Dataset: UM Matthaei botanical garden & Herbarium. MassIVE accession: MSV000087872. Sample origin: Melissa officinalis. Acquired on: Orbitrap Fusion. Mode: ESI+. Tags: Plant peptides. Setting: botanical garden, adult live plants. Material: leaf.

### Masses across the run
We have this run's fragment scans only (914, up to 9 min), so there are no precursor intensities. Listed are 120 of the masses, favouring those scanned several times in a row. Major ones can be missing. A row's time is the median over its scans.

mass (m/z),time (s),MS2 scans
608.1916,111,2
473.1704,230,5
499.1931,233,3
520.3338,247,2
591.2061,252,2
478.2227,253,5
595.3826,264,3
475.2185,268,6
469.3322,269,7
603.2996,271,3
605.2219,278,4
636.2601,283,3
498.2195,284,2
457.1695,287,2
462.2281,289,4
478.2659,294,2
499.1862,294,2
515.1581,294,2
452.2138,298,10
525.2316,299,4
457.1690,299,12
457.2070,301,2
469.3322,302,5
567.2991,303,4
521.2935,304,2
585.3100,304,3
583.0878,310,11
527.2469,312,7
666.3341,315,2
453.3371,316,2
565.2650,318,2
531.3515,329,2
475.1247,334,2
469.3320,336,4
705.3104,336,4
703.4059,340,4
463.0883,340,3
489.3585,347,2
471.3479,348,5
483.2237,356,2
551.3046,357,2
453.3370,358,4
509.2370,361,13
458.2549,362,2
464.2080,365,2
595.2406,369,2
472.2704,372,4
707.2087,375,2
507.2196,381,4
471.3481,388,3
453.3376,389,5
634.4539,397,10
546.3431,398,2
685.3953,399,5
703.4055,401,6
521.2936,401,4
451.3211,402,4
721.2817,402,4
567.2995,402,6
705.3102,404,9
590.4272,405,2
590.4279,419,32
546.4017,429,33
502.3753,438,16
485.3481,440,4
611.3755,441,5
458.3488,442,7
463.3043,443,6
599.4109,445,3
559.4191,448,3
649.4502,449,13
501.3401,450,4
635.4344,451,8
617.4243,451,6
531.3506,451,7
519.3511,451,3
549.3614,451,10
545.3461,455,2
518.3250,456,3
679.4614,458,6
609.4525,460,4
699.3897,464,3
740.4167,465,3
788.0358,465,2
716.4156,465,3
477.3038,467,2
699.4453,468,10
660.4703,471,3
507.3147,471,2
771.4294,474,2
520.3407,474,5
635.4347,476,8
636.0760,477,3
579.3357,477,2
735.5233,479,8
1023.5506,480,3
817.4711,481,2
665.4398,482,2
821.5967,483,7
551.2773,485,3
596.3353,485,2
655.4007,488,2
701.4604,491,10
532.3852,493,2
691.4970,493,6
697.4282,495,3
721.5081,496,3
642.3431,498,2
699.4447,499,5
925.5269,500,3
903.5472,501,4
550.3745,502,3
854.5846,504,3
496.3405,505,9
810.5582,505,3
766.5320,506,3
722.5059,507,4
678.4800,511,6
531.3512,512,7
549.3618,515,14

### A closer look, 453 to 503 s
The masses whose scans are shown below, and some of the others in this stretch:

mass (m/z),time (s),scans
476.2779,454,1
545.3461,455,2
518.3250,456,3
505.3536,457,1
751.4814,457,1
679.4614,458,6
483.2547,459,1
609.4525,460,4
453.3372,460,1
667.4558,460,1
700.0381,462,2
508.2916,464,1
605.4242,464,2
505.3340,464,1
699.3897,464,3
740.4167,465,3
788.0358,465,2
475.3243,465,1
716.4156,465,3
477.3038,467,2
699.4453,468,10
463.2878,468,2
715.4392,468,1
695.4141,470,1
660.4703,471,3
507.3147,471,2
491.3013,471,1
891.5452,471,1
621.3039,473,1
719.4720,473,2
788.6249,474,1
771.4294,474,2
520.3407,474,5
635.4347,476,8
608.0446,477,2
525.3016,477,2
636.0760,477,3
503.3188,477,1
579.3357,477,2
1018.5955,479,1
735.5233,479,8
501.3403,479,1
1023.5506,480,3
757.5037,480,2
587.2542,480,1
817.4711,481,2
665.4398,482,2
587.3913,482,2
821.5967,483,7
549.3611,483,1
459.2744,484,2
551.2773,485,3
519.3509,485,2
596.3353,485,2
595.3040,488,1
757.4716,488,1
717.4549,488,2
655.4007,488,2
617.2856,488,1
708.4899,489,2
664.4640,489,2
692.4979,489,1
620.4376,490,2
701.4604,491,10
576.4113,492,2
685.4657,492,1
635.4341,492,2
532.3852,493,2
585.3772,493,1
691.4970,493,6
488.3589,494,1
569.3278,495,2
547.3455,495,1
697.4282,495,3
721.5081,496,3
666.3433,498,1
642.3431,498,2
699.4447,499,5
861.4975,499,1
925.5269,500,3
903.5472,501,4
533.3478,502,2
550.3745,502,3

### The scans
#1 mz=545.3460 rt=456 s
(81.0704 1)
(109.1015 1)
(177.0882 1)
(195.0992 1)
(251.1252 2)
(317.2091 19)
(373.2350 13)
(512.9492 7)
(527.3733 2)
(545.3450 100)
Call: Ion formula probably C30H50NaO7+.
Fragment ions:
81.0704 C6H9+
109.1015 C8H13+
177.0882 C9H14NaO2+
195.0992 C9H16NaO3+
251.1252 C12H20NaO4+
317.2091 C18H30NaO3+
373.2350 C21H34NaO4+
545.3450 C30H50NaO7+ (precursor)

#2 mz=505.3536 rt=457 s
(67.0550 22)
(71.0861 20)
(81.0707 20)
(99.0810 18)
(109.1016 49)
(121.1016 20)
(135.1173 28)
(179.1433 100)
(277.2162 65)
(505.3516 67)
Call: The ion is C30H49O6+.
Fragment ions:
67.0550 C5H7+
71.0861 C5H11+
81.0707 C6H9+
99.0810 C6H11O+
109.1016 C8H13+
121.1016 C9H13+
135.1173 C10H15+
179.1433 C12H19O+
277.2162 C18H29O2+
505.3516 C30H49O6+ (precursor)

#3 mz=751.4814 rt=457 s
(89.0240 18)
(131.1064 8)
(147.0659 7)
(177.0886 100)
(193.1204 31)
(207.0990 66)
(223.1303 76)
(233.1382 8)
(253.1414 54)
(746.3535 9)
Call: Fragments with one fitting formula: 89.0240 C3H5O3+. Formula candidates: C36H72NaO14+, score 0.34.

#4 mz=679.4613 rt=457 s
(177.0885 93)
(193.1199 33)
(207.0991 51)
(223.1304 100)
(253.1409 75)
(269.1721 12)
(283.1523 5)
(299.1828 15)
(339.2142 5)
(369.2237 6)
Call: [M+Na]+ of C33H68O12; best candidate, uncertain: PPG (11), CC(O)COC(C)COC(C)COC(C)COC(C)COC(C)COC(C)COC(C)COC(C)COC(C)COC(C)CO. Another ion of the same compound would help confirm this.
Fragment ions:
269.1721 C13H26NaO4+
299.1828 C14H28NaO5+

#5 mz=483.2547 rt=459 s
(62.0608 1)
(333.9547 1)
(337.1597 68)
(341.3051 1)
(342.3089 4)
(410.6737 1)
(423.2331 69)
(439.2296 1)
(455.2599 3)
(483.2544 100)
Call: Neutral losses: C2H4O2 to 423.2331. Formula candidates: C20H39N2O11+, score 0.47.

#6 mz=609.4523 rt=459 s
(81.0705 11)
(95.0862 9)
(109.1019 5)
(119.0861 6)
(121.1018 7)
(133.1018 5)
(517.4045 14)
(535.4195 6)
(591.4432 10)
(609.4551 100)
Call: Ion formula probably C39H61O5+.
Fragment ions:
81.0705 C6H9+
95.0862 C7H11+
109.1019 C8H13+
119.0861 C9H11+
121.1018 C9H13+
133.1018 C10H13+
517.4045 C36H53O2+
591.4432 C39H59O4+
609.4551 C39H61O5+ (precursor)

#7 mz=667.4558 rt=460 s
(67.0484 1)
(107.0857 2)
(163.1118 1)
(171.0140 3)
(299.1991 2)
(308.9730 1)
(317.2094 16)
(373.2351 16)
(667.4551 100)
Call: Likely formula C39H64O7 ([M+Na]+, ion C39H64NaO7+).
Candidates for C39H64O7 [M+Na]+, with the chance of each:
DG(9D3/9D3/0:0), CCCc1oc(CCCCCCCCC(=O)OCC(CO)OC(=O)CCCCCCCCc2oc(CCC)c(C)c2C)c(C)c1C 0.48
CCCCCCc1ccc(CCCCCCCC(=O)OCC(O)COC(=O)CCCCCCCc2ccc(CCCCCC)o2)o1 0.04
other 0.48
Fragment ions:
107.0857 C8H11+
163.1118 C11H15O+
299.1991 C18H28NaO2+
317.2094 C18H30NaO3+
373.2351 C21H34NaO4+
667.4551 C39H64NaO7+ (precursor)

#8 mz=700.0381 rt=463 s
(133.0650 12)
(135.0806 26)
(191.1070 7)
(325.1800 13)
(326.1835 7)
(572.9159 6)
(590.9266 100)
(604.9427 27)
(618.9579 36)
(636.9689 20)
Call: Formula only (level 4): C21H23BrFN5O16, [M+H]+.
Fragment ions:
133.0650 C9H9O+
135.0806 C9H11O+
590.9266 C19H11BrFNO15+•
604.9427 C18H11BrFN4O14+
618.9579 C19H13BrFN4O14+
636.9689 C19H15BrFN4O15+

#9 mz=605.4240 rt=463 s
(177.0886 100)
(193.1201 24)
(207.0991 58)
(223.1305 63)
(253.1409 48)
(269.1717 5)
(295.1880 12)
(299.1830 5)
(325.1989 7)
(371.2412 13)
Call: Formula candidates: C30H62NaO10+, score 0.10.

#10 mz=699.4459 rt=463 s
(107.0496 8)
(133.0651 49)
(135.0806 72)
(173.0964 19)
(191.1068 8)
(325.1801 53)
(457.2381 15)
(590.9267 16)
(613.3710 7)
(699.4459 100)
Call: Ion formula probably C39H64NaO9+. This scan alone may not settle the call.
Fragment ions:
107.0496 C7H7O+
133.0651 C9H9O+
135.0806 C9H11O+
173.0964 C12H13O+
191.1068 C12H15O2+
325.1801 C21H25O3+
699.4459 C39H64NaO9+ (precursor)

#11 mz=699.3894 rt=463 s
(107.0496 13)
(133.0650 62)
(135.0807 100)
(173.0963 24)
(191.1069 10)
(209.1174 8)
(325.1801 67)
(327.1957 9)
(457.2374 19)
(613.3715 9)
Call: [M+H]+ of C43H54O8; a weak lead is CCCCOCC(O)COc1ccc(C(C)(C)c2ccc(OCC(O)COc3ccc(C(C)(C)c4ccc(OCC5CO5)cc4)cc3)cc2)cc1 or something close to it. Class: Benzene and substituted derivatives.
Candidates for C43H54O8 [M+H]+, with the chance of each:
CCCCOCC(O)COc1ccc(C(C)(C)c2ccc(OCC(O)COc3ccc(C(C)(C)c4ccc(OCC5CO5)cc4)cc3)cc2)cc1 0.40
CC(C)COCC(O)COc1ccc(C(C)(C)c2ccc(OCC(O)COc3ccc(C(C)(C)c4ccc(OCC5CO5)cc4)cc3)cc2)cc1 0.12
other 0.48
Fragment ions:
107.0496 C7H7O+
133.0650 C9H9O+
135.0807 C9H11O+
173.0963 C12H13O+
191.1069 C12H15O2+
209.1174 C12H17O3+
325.1801 C21H25O3+
327.1957 C21H27O3+
457.2374 C30H33O4+

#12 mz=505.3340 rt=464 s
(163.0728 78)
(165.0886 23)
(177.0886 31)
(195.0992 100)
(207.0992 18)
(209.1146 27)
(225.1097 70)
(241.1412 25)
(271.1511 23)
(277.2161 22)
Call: Ion formula probably C22H45N6O7+.
Fragment ions:
163.0728 C6H7N6+
165.0886 C6H9N6+
177.0886 C7H9N6+
195.0992 C7H11N6O+
207.0992 C8H11N6O+
209.1146 C8H13N6O+
225.1097 C8H13N6O2+
241.1412 C9H17N6O2+
277.2161 C18H29O2+

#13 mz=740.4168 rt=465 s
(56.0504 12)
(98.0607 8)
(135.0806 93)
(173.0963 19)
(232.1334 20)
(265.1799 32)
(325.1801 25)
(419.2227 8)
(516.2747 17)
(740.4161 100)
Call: Ion formula probably C45H58NO8+.
Fragment ions:
56.0504 C3H6N+
98.0607 C5H8NO+
135.0806 C9H11O+
173.0963 C12H13O+
232.1334 C14H18NO2+
265.1799 C16H25O3+
325.1801 C21H25O3+
419.2227 C27H31O4+
516.2747 C32H38NO5+
740.4161 C45H58NO8+ (precursor)

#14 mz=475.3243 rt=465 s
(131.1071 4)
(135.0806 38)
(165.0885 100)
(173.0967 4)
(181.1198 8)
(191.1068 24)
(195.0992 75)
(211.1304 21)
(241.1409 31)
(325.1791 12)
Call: Fragments with one fitting formula: 135.0806 C9H11O+. Formula candidates: C23H48NaO8+, score 0.45.

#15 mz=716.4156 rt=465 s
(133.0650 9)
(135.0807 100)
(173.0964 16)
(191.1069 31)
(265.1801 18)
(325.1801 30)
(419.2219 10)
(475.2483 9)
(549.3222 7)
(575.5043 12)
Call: Appears at about the same time as scan 11, and together they fit one molecule, C43H54O8, as [M+H]+ there and [M+NH4]+ here. [M+NH4]+ of C43H54O8; a weak lead is CCCCOCC(O)COc1ccc(C(C)(C)c2ccc(OCC(O)COc3ccc(C(C)(C)c4ccc(OCC5CO5)cc4)cc3)cc2)cc1 or something close to it.
Candidates for C43H54O8 [M+NH4]+, with the chance of each:
CCCCOCC(O)COc1ccc(C(C)(C)c2ccc(OCC(O)COc3ccc(C(C)(C)c4ccc(OCC5CO5)cc4)cc3)cc2)cc1 0.37
CC(C)COCC(O)COc1ccc(C(C)(C)c2ccc(OCC(O)COc3ccc(C(C)(C)c4ccc(OCC5CO5)cc4)cc3)cc2)cc1 0.15
other 0.48
Fragment ions:
133.0650 C9H9O+
135.0807 C9H11O+
173.0964 C12H13O+
191.1069 C12H15O2+
265.1801 C16H25O3+
325.1801 C21H25O3+
419.2219 C27H31O4+
475.2483 C30H35O5+
549.3222 C34H45O6+

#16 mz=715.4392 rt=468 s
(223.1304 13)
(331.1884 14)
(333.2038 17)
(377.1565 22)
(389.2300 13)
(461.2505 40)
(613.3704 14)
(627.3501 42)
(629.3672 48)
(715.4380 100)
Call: Formula candidates: C39H64NaO10+, score 0.52. If right, neutral C39H64O10, [M+Na]+. Assuming C39H64NaO10+: peaks explained: 627.3501 C34H52NaO9+, 613.3704 C34H54NaO8+, 461.2505 C24H38NaO7+, 389.2300 C21H34NaO5+, 377.1565 C18H26NaO7+, 333.2038 C18H30NaO4+, 331.1884 C18H28NaO4+, 223.1304 C11H20NaO3+.

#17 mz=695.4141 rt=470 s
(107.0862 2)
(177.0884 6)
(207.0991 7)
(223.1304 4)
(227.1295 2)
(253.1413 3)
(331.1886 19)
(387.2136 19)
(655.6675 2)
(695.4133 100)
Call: Fragments with one fitting formula: 107.0862 C8H11+.

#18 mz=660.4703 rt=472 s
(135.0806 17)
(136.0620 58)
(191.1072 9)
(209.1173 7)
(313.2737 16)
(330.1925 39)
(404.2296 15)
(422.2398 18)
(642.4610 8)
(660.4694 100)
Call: Likely formula C36H61N5O6 ([M+H]+, ion C36H62N5O6+). Class: Imidazopyrimidines.
Fragment ions:
135.0806 C9H11O+
136.0620 C5H6N5+
191.1072 C12H15O2+
209.1173 C12H17O3+
313.2737 C19H37O3+
404.2296 C20H30N5O4+
422.2398 C20H32N5O5+
642.4610 C36H60N5O5+
660.4694 C36H62N5O6+ (precursor)

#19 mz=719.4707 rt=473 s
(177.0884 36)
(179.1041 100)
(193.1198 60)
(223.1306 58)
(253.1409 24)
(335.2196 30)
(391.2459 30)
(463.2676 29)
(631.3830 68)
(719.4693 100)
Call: Formula candidates: C39H68NaO10+, score 0.09.

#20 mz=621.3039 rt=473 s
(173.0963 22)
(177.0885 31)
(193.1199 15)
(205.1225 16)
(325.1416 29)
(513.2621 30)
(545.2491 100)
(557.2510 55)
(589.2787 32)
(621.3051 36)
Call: Neutral losses: CH4O to 589.2787. Formula candidates: C34H46NaO9+, score 0.24.

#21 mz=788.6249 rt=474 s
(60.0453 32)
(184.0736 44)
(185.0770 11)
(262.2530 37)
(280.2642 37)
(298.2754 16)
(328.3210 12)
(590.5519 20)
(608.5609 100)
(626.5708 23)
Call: Neutral losses: C6H10O5 to 626.5708, C6H12O6 to 608.5609. Fragments with one fitting formula: 60.0453 C2H6NO+.

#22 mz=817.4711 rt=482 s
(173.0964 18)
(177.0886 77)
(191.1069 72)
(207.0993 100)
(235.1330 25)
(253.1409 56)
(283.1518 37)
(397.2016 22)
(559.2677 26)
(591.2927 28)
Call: Ion formula probably C40H74KO14+. Another ion of the same compound would help confirm this.

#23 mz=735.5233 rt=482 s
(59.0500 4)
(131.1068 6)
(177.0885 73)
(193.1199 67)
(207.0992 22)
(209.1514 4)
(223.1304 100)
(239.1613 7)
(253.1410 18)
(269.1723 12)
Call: Ion formula probably C37H76NaO12+. Another ion of the same compound would help confirm this.
Fragment ions:
59.0500 C3H7O+
131.1068 C7H15O2+
239.1613 C12H24NaO3+
269.1723 C13H26NaO4+

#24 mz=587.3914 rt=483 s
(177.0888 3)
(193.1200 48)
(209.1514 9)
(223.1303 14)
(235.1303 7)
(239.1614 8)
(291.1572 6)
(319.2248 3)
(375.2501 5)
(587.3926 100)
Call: Likely formula C33H56O7 ([M+Na]+, ion C33H56NaO7+).
Fragment ions:
177.0888 C9H14NaO2+
193.1200 C10H18NaO2+
209.1514 C11H22NaO2+
223.1303 C11H20NaO3+
235.1303 C12H20NaO3+
239.1614 C12H24NaO3+
291.1572 C15H24NaO4+
319.2248 C18H32NaO3+
375.2501 C21H36NaO4+
587.3926 C33H56NaO7+ (precursor)

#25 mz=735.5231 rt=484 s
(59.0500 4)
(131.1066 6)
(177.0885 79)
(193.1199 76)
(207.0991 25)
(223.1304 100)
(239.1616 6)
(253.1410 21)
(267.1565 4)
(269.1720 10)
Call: Formula candidates: C37H76NaO12+, score 0.25.

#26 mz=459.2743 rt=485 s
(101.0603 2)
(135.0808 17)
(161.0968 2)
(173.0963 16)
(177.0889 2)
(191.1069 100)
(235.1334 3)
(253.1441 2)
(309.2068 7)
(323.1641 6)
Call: [M+H]+ of C27H38O6, probably CCCCOCCOCC(O)COc1ccc(C(C)(C)c2ccc(OCC3CO3)cc2)cc1.
Candidates for C27H38O6 [M+H]+, with the chance of each:
CCCCOCCOCC(O)COc1ccc(C(C)(C)c2ccc(OCC3CO3)cc2)cc1 0.71
other 0.29
Fragment ions:
135.0808 C9H11O+
173.0963 C12H13O+
191.1069 C12H15O2+
309.2068 C18H29O4+

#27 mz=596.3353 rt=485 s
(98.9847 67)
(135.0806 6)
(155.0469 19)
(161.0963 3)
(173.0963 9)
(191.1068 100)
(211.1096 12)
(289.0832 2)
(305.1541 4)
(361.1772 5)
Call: Likely formula C31H47O8P ([M+NH4]+, ion C31H51NO8P+).
Fragment ions:
98.9847 H4O4P+
135.0806 C9H11O+
155.0469 C4H12O4P+
173.0963 C12H13O+
191.1068 C12H15O2+
211.1096 C8H20O4P+
361.1772 C17H30O6P+

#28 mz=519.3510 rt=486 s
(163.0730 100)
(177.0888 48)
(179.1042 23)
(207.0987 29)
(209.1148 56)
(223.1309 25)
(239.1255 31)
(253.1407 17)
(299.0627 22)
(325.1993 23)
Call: No annotation.

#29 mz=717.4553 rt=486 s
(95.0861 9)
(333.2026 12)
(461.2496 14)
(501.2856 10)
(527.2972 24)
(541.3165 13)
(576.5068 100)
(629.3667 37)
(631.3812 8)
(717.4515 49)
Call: Fragments with one fitting formula: 95.0861 C7H11+.

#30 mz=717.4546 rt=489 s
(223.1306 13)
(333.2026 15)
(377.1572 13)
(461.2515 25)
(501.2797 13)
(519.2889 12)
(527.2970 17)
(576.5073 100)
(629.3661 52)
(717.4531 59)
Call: Not annotated.

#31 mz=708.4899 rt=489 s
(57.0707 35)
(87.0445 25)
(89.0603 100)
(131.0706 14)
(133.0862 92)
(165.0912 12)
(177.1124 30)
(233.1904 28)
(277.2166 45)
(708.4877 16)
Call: [M+NH4]+ of C36H66O12; best candidate, uncertain: Octoxynol-11, CC(C)(C)CC(C)(C)c1ccc(OCCOCCOCCOCCOCCOCCOCCOCCOCCOCCOCCO)cc1.
Candidates for C36H66O12 [M+NH4]+, with the chance of each:
Octoxynol-11, CC(C)(C)CC(C)(C)c1ccc(OCCOCCOCCOCCOCCOCCOCCOCCOCCOCCOCCO)cc1 0.57
CCCCCCCCc1ccc(OCCOCCOCCOCCOCCOCCOCCOCCOCCOCCOCCO)cc1 0.08
other 0.35
Fragment ions:
57.0707 C4H9+
87.0445 C4H7O2+
89.0603 C4H9O2+
131.0706 C6H11O3+
133.0862 C6H13O3+
165.0912 C10H13O2+
177.1124 C8H17O4+
233.1904 C16H25O+
277.2166 C18H29O2+
708.4877 C36H70NO12+ (precursor)

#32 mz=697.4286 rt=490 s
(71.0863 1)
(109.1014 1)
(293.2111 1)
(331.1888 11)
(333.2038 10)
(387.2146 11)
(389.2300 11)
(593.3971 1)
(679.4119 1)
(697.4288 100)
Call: Ion formula probably C39H62NaO9+. Another ion of the same compound would help confirm this.
Fragment ions:
71.0863 C5H11+
109.1014 C8H13+
293.2111 C18H29O3+
331.1888 C18H28NaO4+
333.2038 C18H30NaO4+
387.2146 C21H32NaO5+
389.2300 C21H34NaO5+
697.4288 C39H62NaO9+ (precursor)

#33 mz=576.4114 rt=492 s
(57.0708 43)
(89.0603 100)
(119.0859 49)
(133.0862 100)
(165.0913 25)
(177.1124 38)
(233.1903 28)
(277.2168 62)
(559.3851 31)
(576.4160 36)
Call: [M+NH4]+ of C30H54O9; best candidate, uncertain: Anapoe-X-114, CC(C)(C)CC(C)(C)c1ccc(OCCOCCOCCOCCOCCOCCOCCOCCO)cc1.
Candidates for C30H54O9 [M+NH4]+, with the chance of each:
Anapoe-X-114, CC(C)(C)CC(C)(C)c1ccc(OCCOCCOCCOCCOCCOCCOCCOCCO)cc1 0.53
CCCCCCCCc1ccc(OCCOCCOCCOCCOCCOCCOCCOCCO)cc1 0.11
other 0.36
Fragment ions:
57.0708 C4H9+
89.0603 C4H9O2+
119.0859 C9H11+
133.0862 C6H13O3+
165.0913 C10H13O2+
177.1124 C8H17O4+
233.1903 C16H25O+
277.2168 C18H29O2+
559.3851 C30H55O9+
576.4160 C30H58NO9+ (precursor)

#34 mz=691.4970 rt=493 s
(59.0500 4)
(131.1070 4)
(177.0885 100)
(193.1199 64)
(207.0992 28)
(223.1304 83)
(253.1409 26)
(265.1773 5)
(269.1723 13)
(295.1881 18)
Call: Not annotated.

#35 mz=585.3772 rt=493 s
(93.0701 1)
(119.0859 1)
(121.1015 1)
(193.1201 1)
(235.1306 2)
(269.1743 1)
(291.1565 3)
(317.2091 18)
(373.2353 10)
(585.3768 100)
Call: Ion formula probably C33H54NaO7+.
Fragment ions:
119.0859 C9H11+
235.1306 C12H20NaO3+
269.1743 C15H25O4+
291.1565 C15H24NaO4+
317.2091 C18H30NaO3+
373.2353 C21H34NaO4+
585.3768 C33H54NaO7+ (precursor)

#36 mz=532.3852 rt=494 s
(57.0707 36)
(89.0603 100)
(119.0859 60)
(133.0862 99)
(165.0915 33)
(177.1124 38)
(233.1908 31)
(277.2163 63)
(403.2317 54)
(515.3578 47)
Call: [M+NH4]+ of C28H50O8, probably CC(C)(C)CC(C)(C)c1ccc(OCCOCCOCCOCCOCCOCCOCCO)cc1.
Candidates for C28H50O8 [M+NH4]+, with the chance of each:
CC(C)(C)CC(C)(C)c1ccc(OCCOCCOCCOCCOCCOCCOCCO)cc1 0.77
other 0.23
Fragment ions:
57.0707 C4H9+
119.0859 C9H11+
165.0915 C10H13O2+
233.1908 C16H25O+
277.2163 C18H29O2+
403.2317 C20H35O8+
515.3578 C28H51O8+

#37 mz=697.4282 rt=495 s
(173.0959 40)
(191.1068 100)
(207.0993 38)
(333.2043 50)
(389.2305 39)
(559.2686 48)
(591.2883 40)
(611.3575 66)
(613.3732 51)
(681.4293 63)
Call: Ion formula probably C39H62NaO9+. Another ion of the same compound would help confirm this.
Fragment ions:
173.0959 C12H13O+
191.1068 C12H15O2+
207.0993 C10H16NaO3+
333.2043 C18H30NaO4+
389.2305 C21H34NaO5+

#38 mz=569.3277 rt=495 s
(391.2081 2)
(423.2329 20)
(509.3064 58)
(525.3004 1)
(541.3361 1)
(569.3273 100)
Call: Neutral losses: C2H4O2 to 509.3064. Formula candidates: C25H49N2O12+, score 0.19; C37H45O5+, score 0.12.

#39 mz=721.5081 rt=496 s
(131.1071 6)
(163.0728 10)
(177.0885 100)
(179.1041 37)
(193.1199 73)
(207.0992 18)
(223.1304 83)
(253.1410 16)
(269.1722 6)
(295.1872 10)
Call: Fragments with one fitting formula: 131.1071 C7H15O2+. Formula candidates: C36H74NaO12+, score 0.10.

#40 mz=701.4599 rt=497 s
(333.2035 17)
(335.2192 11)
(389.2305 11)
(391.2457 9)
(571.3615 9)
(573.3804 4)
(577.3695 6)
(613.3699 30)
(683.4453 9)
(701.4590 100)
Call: Likely formula C39H66O9 ([M+Na]+, ion C39H66NaO9+).
Fragment ions:
333.2035 C18H30NaO4+
335.2192 C18H32NaO4+
389.2305 C21H34NaO5+
391.2457 C21H36NaO5+
571.3615 C32H52NaO7+
573.3804 C34H53O7+
577.3695 C31H54NaO8+
613.3699 C34H54NaO8+
701.4590 C39H66NaO9+ (precursor)

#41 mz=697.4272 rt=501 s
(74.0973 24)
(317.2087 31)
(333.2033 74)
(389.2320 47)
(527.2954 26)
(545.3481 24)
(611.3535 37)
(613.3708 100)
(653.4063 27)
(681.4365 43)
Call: Fragments with one fitting formula: 74.0973 C4H12N+.

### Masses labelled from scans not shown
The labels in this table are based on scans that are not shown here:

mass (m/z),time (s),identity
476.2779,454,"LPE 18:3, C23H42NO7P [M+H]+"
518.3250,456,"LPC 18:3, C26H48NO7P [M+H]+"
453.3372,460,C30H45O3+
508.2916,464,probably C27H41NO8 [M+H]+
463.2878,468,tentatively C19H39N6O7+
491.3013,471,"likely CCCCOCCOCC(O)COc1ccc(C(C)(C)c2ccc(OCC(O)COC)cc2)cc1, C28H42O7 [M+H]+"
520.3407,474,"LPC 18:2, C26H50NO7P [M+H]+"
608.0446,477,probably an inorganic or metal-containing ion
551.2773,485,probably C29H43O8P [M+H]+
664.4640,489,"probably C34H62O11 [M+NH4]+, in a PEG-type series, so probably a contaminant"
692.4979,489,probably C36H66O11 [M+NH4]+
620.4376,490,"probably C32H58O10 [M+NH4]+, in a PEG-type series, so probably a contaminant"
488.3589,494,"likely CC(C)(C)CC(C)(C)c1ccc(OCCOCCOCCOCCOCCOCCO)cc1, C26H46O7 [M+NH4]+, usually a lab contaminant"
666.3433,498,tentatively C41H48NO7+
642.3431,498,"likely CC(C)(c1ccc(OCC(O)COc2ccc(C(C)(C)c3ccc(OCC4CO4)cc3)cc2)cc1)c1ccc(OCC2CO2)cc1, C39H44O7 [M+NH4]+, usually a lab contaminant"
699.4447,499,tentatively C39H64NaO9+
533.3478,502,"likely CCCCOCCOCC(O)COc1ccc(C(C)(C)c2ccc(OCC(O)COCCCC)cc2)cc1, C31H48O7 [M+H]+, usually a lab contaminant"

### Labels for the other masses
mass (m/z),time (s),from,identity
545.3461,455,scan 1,tentatively C30H50NaO7+
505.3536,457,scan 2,C30H49O6+
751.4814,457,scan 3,unassigned
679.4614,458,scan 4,"tentatively PPG (11), C33H68O12 [M+Na]+, usually a lab contaminant"
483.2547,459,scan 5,unassigned
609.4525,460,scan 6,tentatively C39H61O5+
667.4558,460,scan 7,probably C39H64O7 [M+Na]+
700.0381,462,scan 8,probably C21H23BrFN5O16 [M+H]+
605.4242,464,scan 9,unassigned
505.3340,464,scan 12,tentatively C22H45N6O7+
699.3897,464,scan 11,"tentatively CCCCOCC(O)COc1ccc(C(C)(C)c2ccc(OCC(O)COc3ccc(C(C)(C)c4ccc(OCC5CO5)cc4)cc3)cc2)cc1 or an isomer, C43H54O8 [M+H]+"
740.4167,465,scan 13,tentatively C45H58NO8+
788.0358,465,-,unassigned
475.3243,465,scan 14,unassigned
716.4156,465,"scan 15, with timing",probably [M+NH4]+ of the molecule that gives 699.3897 (C43H54O8)
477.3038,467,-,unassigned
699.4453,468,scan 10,tentatively C39H64NaO9+
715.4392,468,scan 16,unassigned
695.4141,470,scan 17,unassigned
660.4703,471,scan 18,probably C36H61N5O6 [M+H]+
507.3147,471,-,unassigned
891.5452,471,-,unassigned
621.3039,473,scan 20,unassigned
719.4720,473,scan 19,unassigned
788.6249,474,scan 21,unassigned
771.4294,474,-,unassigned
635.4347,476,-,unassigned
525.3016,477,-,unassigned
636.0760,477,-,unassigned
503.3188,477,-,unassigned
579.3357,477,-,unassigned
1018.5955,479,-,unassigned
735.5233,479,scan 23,tentatively C37H76NaO12+
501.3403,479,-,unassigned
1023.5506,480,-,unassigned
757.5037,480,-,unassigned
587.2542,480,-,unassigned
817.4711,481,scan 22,tentatively C40H74KO14+
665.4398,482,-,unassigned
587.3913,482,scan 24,probably C33H56O7 [M+Na]+
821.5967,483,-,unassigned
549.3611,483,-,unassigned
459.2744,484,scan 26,"likely CCCCOCCOCC(O)COc1ccc(C(C)(C)c2ccc(OCC3CO3)cc2)cc1, C27H38O6 [M+H]+, usually a lab contaminant"
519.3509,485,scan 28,unassigned
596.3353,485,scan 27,probably C31H47O8P [M+NH4]+
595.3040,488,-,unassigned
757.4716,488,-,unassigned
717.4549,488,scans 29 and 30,unassigned
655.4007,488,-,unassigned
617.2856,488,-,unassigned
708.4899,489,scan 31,"tentatively Octoxynol-11, C36H66O12 [M+NH4]+, usually a lab contaminant"
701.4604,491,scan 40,probably C39H66O9 [M+Na]+
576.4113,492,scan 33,"tentatively Anapoe-X-114, C30H54O9 [M+NH4]+, usually a lab contaminant"
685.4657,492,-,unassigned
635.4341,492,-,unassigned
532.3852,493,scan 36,"likely CC(C)(C)CC(C)(C)c1ccc(OCCOCCOCCOCCOCCOCCOCCO)cc1, C28H50O8 [M+NH4]+, usually a lab contaminant"
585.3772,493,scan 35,tentatively C33H54NaO7+
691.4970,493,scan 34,unassigned
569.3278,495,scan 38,unassigned
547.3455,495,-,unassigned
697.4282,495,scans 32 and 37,tentatively C39H62NaO9+
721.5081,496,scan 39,unassigned
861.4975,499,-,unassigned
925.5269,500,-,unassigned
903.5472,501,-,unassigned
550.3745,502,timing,"probably [M+NH4]+ of the molecule that gives 533.3478 (C31H48O7), usually a lab contaminant"

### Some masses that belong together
- At 464 s, 2 masses probably come from one molecule, tentatively CCCCOCC(O)COc1ccc(C(C)(C)c2ccc(OCC(O)COc3ccc(C(C)(C)c4ccc(OCC5CO5)cc4)cc3)cc2)cc1 or an isomer (C43H54O8): 699.3897 [M+H]+ and 716.4156 [M+NH4]+.
- At 502 s, 2 masses probably come from one molecule, likely CCCCOCCOCC(O)COc1ccc(C(C)(C)c2ccc(OCC(O)COCCCC)cc2)cc1 (C31H48O7), usually a lab contaminant: 533.3478 [M+H]+ and 550.3745 [M+NH4]+.